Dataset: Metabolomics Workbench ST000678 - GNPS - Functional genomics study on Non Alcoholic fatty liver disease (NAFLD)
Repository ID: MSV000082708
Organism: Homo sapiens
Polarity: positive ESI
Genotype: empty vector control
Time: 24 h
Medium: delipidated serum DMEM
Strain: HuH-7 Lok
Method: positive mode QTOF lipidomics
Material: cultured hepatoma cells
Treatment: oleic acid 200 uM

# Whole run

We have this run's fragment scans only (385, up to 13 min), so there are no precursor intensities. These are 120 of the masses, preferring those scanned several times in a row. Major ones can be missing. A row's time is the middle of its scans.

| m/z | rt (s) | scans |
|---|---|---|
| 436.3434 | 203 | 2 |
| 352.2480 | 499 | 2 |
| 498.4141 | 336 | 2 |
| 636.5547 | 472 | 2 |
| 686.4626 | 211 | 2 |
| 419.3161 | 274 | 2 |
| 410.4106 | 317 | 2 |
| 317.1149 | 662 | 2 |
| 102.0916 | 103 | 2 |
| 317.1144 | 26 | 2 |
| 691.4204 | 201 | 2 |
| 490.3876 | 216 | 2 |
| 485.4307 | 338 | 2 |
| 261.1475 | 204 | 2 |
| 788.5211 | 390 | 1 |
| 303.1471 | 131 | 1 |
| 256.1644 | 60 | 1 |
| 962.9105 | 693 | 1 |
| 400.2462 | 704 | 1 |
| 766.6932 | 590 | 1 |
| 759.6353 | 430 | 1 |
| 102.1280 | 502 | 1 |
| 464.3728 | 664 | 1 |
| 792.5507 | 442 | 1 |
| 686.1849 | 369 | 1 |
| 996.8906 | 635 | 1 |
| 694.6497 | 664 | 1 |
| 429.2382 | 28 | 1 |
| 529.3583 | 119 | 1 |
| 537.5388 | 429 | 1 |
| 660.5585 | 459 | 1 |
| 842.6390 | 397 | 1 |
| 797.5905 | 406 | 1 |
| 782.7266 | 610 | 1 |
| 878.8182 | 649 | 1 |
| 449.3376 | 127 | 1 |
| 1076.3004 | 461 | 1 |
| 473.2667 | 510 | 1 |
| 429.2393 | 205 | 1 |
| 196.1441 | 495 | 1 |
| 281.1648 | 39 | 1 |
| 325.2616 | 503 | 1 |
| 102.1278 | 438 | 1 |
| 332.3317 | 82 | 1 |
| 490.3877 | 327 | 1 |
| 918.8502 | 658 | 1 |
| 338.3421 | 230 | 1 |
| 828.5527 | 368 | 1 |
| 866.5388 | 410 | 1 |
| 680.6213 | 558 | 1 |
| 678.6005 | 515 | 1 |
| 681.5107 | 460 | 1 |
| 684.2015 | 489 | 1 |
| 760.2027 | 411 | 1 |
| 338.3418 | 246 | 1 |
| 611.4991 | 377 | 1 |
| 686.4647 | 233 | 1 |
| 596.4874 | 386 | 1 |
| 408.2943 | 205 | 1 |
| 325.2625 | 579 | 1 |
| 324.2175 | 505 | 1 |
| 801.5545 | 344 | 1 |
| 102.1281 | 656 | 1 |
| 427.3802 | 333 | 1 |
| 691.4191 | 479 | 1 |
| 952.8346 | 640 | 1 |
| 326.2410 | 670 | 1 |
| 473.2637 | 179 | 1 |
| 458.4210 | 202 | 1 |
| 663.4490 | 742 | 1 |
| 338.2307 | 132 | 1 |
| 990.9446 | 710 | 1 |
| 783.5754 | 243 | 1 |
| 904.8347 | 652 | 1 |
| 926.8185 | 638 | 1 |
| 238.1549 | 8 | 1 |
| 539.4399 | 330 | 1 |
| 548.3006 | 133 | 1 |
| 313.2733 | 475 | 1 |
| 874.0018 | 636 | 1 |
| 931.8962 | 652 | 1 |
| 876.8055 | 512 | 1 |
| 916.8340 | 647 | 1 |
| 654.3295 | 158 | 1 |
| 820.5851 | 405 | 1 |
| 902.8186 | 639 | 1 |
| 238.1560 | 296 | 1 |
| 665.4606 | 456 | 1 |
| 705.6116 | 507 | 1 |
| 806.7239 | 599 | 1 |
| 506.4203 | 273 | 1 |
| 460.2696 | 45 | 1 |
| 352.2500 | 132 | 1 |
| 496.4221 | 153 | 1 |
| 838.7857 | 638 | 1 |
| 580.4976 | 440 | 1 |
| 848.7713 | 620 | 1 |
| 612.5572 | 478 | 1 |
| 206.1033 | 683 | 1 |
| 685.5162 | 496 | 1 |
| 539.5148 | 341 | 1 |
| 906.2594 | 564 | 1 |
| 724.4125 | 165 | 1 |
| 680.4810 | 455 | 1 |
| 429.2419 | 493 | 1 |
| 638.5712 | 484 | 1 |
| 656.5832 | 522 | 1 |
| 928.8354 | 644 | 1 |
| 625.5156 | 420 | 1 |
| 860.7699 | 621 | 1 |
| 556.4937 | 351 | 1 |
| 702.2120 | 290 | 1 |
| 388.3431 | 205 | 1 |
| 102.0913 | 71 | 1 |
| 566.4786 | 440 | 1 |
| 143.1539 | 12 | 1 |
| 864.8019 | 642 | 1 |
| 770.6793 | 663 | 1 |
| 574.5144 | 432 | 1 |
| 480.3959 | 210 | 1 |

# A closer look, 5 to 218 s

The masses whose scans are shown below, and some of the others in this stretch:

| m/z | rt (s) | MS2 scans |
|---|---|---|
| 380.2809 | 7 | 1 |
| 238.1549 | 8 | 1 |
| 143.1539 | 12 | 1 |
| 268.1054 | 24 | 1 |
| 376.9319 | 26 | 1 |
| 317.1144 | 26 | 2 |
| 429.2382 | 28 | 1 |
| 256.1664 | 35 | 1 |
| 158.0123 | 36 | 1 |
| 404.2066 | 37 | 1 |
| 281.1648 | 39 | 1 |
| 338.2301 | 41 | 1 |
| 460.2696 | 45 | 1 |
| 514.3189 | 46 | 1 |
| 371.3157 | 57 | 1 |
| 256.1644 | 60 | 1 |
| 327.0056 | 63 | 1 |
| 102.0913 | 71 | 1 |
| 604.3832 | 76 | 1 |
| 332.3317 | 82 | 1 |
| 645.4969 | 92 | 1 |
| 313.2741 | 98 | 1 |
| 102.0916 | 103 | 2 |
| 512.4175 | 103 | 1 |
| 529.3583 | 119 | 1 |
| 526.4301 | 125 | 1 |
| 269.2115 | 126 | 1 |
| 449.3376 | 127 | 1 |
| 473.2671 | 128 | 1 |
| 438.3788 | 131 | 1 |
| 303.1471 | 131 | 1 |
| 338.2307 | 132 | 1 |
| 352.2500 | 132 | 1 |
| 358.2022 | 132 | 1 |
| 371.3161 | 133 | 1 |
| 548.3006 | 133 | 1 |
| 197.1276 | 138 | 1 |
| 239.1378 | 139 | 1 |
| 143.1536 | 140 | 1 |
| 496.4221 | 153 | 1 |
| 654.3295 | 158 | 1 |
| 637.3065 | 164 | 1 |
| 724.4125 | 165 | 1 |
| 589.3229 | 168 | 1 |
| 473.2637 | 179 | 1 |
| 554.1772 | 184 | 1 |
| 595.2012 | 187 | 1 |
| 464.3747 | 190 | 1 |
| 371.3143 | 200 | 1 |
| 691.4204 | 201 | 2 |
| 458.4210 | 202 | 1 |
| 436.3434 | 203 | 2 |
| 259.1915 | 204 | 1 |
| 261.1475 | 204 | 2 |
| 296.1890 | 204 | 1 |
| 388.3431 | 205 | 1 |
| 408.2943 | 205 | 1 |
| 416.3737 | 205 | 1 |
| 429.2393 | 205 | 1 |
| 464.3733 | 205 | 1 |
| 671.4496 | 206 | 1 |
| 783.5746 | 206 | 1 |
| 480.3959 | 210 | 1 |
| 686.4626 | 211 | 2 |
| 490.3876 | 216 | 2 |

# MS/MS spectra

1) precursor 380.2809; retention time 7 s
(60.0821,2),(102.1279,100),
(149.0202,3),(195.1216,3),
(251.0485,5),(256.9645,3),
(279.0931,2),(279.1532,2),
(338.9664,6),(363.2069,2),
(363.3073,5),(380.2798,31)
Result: By mass alone: 102.1279 C6H16N+. Candidate ion formulas, none certain: C22H38NO4+, score 0.32.

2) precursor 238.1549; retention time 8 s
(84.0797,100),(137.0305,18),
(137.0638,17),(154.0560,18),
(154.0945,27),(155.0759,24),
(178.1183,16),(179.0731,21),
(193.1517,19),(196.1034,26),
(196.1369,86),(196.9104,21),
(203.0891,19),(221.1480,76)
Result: Unassigned.

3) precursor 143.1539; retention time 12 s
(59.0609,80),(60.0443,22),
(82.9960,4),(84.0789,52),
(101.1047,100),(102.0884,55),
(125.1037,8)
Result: Losses from the precursor: C3H9N to 84.0789. By mass alone: 59.0609 C2H7N2+.

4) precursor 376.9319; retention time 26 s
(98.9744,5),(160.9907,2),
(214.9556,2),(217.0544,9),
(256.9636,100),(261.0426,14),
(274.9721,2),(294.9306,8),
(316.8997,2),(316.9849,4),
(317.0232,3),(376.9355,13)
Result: Likely inorganic or metal-containing ion.

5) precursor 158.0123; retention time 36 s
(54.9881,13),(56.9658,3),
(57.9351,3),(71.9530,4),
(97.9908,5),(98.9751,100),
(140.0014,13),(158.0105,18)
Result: Likely inorganic or metal-containing ion.

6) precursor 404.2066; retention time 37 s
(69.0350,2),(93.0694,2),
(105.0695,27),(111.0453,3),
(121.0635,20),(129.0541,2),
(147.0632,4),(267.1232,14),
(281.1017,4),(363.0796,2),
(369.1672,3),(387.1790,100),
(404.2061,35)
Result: Ion C22H30NO6+, likely [M+NH4]+ of C22H26O6; structure open.
Peak formulas, by exact mass:
m/z 105.0695 C8H9+
m/z 121.0635 C8H9O+
m/z 267.1232 C17H17NO2+•
m/z 387.1790 C22H27O6+
m/z 404.2061 precursor
Possible structures for C22H26O6 [M+NH4]+ (probability):
Cc1ccc(C2OC3COC(c4ccc(C)cc4)OC3C(C(O)CO)O2)cc1: 47%
Cc1cccc(C2OC3COC(c4cccc(C)c4)OC3C(C(O)CO)O2)c1: 6%
Cc1ccccc1C1OC2COC(c3ccccc3C)OC2C(C(O)CO)O1: 5%
Cc1ccc(C2OCC(C3OC(c4ccc(C)cc4)OC3C(O)CO)O2)cc1: 4%
not listed: 38%

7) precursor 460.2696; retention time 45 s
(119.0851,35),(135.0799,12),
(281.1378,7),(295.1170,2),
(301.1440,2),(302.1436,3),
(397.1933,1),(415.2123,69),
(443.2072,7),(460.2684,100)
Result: By mass alone: 135.0799 C9H11O+, 119.0851 C9H11+.

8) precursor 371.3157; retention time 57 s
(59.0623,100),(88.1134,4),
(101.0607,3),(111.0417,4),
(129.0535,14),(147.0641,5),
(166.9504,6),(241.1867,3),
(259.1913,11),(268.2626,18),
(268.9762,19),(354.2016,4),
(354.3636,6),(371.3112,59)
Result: Best ion formula, uncertain: C22H43O4+. This spectrum alone may not be enough to confirm it.

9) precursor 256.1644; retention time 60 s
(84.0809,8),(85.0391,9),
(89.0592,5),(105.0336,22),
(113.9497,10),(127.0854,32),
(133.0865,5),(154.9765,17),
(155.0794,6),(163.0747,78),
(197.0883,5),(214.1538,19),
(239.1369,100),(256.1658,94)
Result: Best ion formula, uncertain: C12H22N3O3+.
Peak formulas, by exact mass:
m/z 84.0809 C5H10N+
m/z 85.0391 C3H5N2O+
m/z 105.0336 C7H5O+
m/z 127.0854 C6H11N2O+
m/z 163.0747 C10H11O2+
m/z 214.1538 C10H20N3O2+
m/z 256.1658 precursor

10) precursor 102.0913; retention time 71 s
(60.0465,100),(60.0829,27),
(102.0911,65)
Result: Best ion formula, uncertain: C5H12NO+.

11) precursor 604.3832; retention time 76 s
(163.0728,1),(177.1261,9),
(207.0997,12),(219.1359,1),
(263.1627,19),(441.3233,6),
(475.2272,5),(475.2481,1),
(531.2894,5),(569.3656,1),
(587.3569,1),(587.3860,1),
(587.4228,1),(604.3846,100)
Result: No confident match or formula.

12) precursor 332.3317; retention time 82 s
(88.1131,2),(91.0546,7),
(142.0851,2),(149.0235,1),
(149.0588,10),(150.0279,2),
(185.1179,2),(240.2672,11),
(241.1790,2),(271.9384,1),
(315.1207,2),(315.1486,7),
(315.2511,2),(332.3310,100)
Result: The ion is C23H42N+. This scan alone may not settle the call.

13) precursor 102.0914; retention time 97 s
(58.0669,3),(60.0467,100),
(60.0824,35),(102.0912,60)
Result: Best ion formula, uncertain: C5H12NO+.

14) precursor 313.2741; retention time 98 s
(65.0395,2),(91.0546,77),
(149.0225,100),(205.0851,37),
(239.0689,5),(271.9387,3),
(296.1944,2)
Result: Best ion formula, uncertain: C19H37O3+. May be an in-source fragment.

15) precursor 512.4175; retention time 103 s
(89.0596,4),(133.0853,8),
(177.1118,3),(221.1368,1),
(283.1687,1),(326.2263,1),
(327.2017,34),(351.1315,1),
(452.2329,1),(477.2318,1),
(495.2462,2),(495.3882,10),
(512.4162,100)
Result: Ion C26H58NO8+, likely [M+NH4]+ of C26H54O8; structure open. Likely class: Organooxygen compounds.
Peak formulas, by exact mass:
m/z 89.0596 C4H9O2+
m/z 133.0853 C6H13O3+
m/z 177.1118 C8H17O4+
m/z 327.2017 C14H31O8+
m/z 495.3882 C26H55O8+
m/z 512.4162 precursor
Possible structures for C26H54O8 [M+NH4]+ (probability):
Dodecylheptaglycol, CCCCCCCCCCCCOCCOCCOCCOCCOCCOCCOCCO: 18%
CCCCCCCCCCC(C)OCCOCCOCCOCCOCCOCCOCCO (in silico): 7%
CCCCCCCC(CCCC)OCCOCCOCCOCCOCCOCCOCCO: 6%
not listed: 69%

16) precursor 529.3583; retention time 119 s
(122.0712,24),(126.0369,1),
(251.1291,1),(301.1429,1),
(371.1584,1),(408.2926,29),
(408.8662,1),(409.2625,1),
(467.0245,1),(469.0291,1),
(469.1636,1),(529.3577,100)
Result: Ion C30H49N4O2S+, likely [M]+ of C30H49N4O2S; structure open. Likely class: Diazines.
Peak formulas, by exact mass:
m/z 122.0712 C6H8N3+
m/z 408.2926 C24H42NO2S+
m/z 529.3577 precursor
Possible structures for C30H49N4O2S [M]+ (probability):
CCCCCCCCC=CCCCCCCCC(=O)OCCc1sc[n+](Cc2cnc(C)nc2N)c1C (in silico): 14%
not listed: 86%

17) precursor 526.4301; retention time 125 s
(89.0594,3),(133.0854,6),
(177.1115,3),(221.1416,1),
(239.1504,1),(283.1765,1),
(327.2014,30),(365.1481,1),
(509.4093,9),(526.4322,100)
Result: Ion C27H60NO8+, likely [M+NH4]+ of C27H56O8; structure open. Likely class: Organooxygen compounds.
Peak formulas, by exact mass:
m/z 327.2014 C14H31O8+
m/z 526.4322 precursor

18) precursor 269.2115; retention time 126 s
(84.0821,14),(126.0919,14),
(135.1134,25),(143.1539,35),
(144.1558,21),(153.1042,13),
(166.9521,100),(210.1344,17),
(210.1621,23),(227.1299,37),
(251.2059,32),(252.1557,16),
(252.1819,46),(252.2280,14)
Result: Unassigned.

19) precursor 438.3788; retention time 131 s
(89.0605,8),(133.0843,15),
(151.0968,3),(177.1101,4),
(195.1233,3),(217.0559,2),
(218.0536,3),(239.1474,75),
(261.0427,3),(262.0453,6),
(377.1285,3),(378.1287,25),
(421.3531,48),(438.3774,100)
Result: The ion is C23H52NO6+. This scan alone may not settle the call.

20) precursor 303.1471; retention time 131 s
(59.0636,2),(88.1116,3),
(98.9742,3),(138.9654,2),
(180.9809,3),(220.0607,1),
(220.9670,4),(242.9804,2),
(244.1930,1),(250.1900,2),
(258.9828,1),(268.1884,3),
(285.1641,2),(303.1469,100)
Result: By mass alone: 88.1116 C5H14N+.

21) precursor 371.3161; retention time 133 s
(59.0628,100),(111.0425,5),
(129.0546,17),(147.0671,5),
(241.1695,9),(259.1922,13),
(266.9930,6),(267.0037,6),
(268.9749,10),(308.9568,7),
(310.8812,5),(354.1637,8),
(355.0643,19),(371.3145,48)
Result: The ion is C22H43O4+. This scan alone may not settle the call.

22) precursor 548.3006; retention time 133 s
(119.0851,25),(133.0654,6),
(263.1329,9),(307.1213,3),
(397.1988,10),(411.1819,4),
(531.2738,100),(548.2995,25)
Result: Ion C33H42NO6+, likely [M+NH4]+ of C33H38O6; structure open.
Peak formulas, by exact mass:
m/z 119.0851 C9H11+
m/z 397.1988 C24H29O5+
m/z 531.2738 C33H39O6+
m/z 548.2995 precursor

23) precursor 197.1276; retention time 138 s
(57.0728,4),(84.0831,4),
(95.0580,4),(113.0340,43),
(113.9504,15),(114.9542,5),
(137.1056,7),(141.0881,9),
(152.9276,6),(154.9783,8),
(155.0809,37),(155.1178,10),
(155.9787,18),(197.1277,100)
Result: Ion C10H17N2O2+, likely [M+H]+ of C10H16N2O2; structure open.
Peak formulas, by exact mass:
m/z 113.0340 C4H5N2O2+
m/z 155.0809 C7H11N2O2+
m/z 155.1178 C8H15N2O+
m/z 197.1277 precursor

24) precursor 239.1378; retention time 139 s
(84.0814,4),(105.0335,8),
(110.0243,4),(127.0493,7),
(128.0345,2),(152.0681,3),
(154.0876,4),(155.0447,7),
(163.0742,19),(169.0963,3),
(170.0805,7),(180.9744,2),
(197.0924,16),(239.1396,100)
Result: By mass alone: 170.0805 C8H12NO3+, 155.0447 C6H7N2O3+, 127.0493 C5H7N2O2+.

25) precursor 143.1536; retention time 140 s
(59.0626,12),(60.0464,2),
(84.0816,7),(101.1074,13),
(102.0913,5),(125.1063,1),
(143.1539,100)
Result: Ion C8H19N2+, likely [M+H]+ of C8H18N2; structure open.

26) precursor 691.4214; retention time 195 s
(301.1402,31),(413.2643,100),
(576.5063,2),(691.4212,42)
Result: Best ion formula, uncertain: C40H60NaO8+. This scan alone may not settle the call.
Peak formulas, by exact mass:
m/z 301.1402 C16H22NaO4+
m/z 413.2643 C24H38NaO4+
m/z 691.4212 precursor

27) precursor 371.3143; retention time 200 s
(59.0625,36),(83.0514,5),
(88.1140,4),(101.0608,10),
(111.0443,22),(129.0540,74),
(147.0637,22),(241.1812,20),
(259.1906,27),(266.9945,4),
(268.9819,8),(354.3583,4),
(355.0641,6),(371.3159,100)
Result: Ion C22H43O4+, likely [M+H]+ of C22H42O4; structure open. Likely class: Fatty Acyls.
Peak formulas, by exact mass:
m/z 111.0443 C6H7O2+
m/z 129.0540 C6H9O3+
m/z 147.0637 C6H11O4+
m/z 259.1906 C14H27O4+
m/z 371.3159 precursor

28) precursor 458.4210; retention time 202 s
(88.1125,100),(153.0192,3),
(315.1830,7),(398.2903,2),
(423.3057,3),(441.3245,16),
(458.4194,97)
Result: By mass alone: 88.1125 C5H14N+. Candidate ion formulas, none certain: C27H56NO4+, score 0.69.

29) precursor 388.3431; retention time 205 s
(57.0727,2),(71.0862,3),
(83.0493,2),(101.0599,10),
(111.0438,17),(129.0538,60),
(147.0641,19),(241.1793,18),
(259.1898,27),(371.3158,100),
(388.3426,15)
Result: The ion is C22H46NO4+. Likely class: Fatty Acyls.
Peak formulas, by exact mass:
m/z 101.0599 C5H9O2+
m/z 111.0438 C6H7O2+
m/z 129.0538 C6H9O3+
m/z 147.0641 C6H11O4+
m/z 259.1898 C14H27O4+
m/z 371.3158 C22H43O4+
m/z 388.3426 precursor

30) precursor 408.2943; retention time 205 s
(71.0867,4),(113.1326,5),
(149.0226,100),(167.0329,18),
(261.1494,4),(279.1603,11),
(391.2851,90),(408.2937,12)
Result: Best ion formula, uncertain: C24H42NO2S+. This scan alone may not settle the call. Some main peaks are unassigned, so the spectrum may be mixed.

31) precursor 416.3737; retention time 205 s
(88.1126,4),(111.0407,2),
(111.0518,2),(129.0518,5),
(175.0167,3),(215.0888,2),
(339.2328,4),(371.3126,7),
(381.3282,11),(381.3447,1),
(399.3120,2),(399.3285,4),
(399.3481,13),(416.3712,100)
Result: Best ion formula, uncertain: C24H50NO4+. This scan alone may not settle the call.

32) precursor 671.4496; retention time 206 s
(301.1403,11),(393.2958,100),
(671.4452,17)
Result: Best ion formula, uncertain: C38H64NaO8+.
Peak formulas, by exact mass:
m/z 301.1403 C16H22NaO4+
m/z 393.2958 C22H42NaO4+
m/z 671.4452 precursor

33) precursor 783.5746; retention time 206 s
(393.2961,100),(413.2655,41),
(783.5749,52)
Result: Ion C46H80NaO8+, likely [M+Na]+ of C46H80O8; structure open.
Peak formulas, by exact mass:
m/z 393.2961 C22H42NaO4+
m/z 783.5749 precursor

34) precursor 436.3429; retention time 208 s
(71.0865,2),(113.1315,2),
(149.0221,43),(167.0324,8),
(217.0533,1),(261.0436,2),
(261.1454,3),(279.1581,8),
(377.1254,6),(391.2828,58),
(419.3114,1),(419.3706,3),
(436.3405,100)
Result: Ion C26H46NO4+, likely [M+NH4]+ of C26H42O4; structure open. Likely class: Benzene and substituted derivatives.
Peak formulas, by exact mass:
m/z 113.1315 C8H17+
m/z 149.0221 C8H5O3+
m/z 167.0324 C8H7O4+
m/z 279.1581 C16H23O4+
m/z 391.2828 C24H39O4+
m/z 436.3405 precursor

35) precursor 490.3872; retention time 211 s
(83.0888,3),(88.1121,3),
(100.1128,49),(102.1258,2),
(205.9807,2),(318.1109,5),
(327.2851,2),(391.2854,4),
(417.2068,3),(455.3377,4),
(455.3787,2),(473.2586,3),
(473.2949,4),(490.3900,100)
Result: Best ion formula, uncertain: C30H52NO4+. This scan alone may not settle the call.

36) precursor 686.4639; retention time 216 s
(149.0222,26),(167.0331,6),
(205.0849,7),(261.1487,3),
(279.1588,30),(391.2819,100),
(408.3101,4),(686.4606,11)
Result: Best ion formula, uncertain: C40H64NO8+. Another ion of the same compound would help confirm this.
Peak formulas, by exact mass:
m/z 149.0222 C8H5O3+
m/z 167.0331 C8H7O4+
m/z 205.0849 C12H13O3+
m/z 279.1588 C16H23O4+
m/z 391.2819 C24H39O4+
m/z 408.3101 C24H42NO4+
m/z 686.4606 precursor

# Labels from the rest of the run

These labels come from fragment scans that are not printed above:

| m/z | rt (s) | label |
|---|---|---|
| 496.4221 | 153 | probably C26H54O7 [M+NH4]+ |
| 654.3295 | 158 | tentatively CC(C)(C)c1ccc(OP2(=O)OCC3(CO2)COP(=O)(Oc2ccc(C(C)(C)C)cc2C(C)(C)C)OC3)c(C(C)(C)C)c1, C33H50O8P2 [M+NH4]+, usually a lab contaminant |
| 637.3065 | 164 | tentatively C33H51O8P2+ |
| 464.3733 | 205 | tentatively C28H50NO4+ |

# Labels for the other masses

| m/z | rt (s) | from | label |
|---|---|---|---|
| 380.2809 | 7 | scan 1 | unassigned |
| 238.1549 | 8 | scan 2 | unassigned |
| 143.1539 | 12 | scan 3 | unassigned |
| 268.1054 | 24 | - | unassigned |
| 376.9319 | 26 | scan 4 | probably an inorganic or metal-containing ion |
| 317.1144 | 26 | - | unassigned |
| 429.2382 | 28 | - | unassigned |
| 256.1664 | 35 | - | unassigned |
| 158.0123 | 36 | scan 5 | probably an inorganic or metal-containing ion |
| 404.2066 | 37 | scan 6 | probably C22H26O6 [M+NH4]+ |
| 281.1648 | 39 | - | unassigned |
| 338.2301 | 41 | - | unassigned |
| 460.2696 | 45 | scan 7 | unassigned |
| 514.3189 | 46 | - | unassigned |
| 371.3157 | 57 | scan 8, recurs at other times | tentatively C22H43O4+ (perhaps background, or a peak's tail) |
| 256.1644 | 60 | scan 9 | tentatively C12H22N3O3+ |
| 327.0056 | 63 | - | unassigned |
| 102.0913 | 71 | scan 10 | tentatively C5H12NO+ |
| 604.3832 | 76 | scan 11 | unassigned |
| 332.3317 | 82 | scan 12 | probably C23H42N+ |
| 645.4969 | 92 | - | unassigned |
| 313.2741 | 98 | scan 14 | tentatively C19H37O3+ |
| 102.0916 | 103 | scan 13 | tentatively C5H12NO+ |
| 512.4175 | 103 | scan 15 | probably C26H54O8 [M+NH4]+ |
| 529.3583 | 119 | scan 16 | probably C30H49N4O2S [M]+ |
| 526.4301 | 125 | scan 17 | probably C27H56O8 [M+NH4]+ |
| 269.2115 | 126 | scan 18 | unassigned |
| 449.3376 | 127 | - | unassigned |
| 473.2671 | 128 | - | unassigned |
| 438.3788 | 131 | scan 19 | probably C23H52NO6+ |
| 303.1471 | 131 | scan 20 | unassigned |
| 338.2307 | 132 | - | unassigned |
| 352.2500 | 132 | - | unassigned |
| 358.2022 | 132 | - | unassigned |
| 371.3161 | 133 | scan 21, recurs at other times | probably C22H43O4+ (perhaps background, or a peak's tail) |
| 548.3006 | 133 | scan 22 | probably C33H38O6 [M+NH4]+ |
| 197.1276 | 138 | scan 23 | probably C10H16N2O2 [M+H]+ |
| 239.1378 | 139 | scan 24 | unassigned |
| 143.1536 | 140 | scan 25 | probably C8H18N2 [M+H]+ |
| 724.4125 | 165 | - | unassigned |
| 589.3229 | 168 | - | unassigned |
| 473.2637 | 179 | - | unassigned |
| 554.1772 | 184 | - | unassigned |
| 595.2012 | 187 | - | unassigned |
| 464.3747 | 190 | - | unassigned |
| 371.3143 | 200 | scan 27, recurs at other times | probably C22H42O4 [M+H]+ (perhaps background, or a peak's tail) |
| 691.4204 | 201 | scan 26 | tentatively C40H60NaO8+ |
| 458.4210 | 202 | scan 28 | unassigned |
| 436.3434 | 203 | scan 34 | probably C26H42O4 [M+NH4]+ |
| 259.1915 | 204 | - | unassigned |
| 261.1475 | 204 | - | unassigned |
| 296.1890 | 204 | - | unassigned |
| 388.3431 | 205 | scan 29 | C22H46NO4+ |
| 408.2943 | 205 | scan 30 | tentatively C24H42NO2S+ (the spectrum may be mixed) |
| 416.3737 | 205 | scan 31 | tentatively C24H50NO4+ |
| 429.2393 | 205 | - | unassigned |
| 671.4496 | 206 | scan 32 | tentatively C38H64NaO8+ |
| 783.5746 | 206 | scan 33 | probably C46H80O8 [M+Na]+ |
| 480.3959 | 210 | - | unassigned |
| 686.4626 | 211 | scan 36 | tentatively C40H64NO8+ |
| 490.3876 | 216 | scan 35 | tentatively C30H52NO4+ |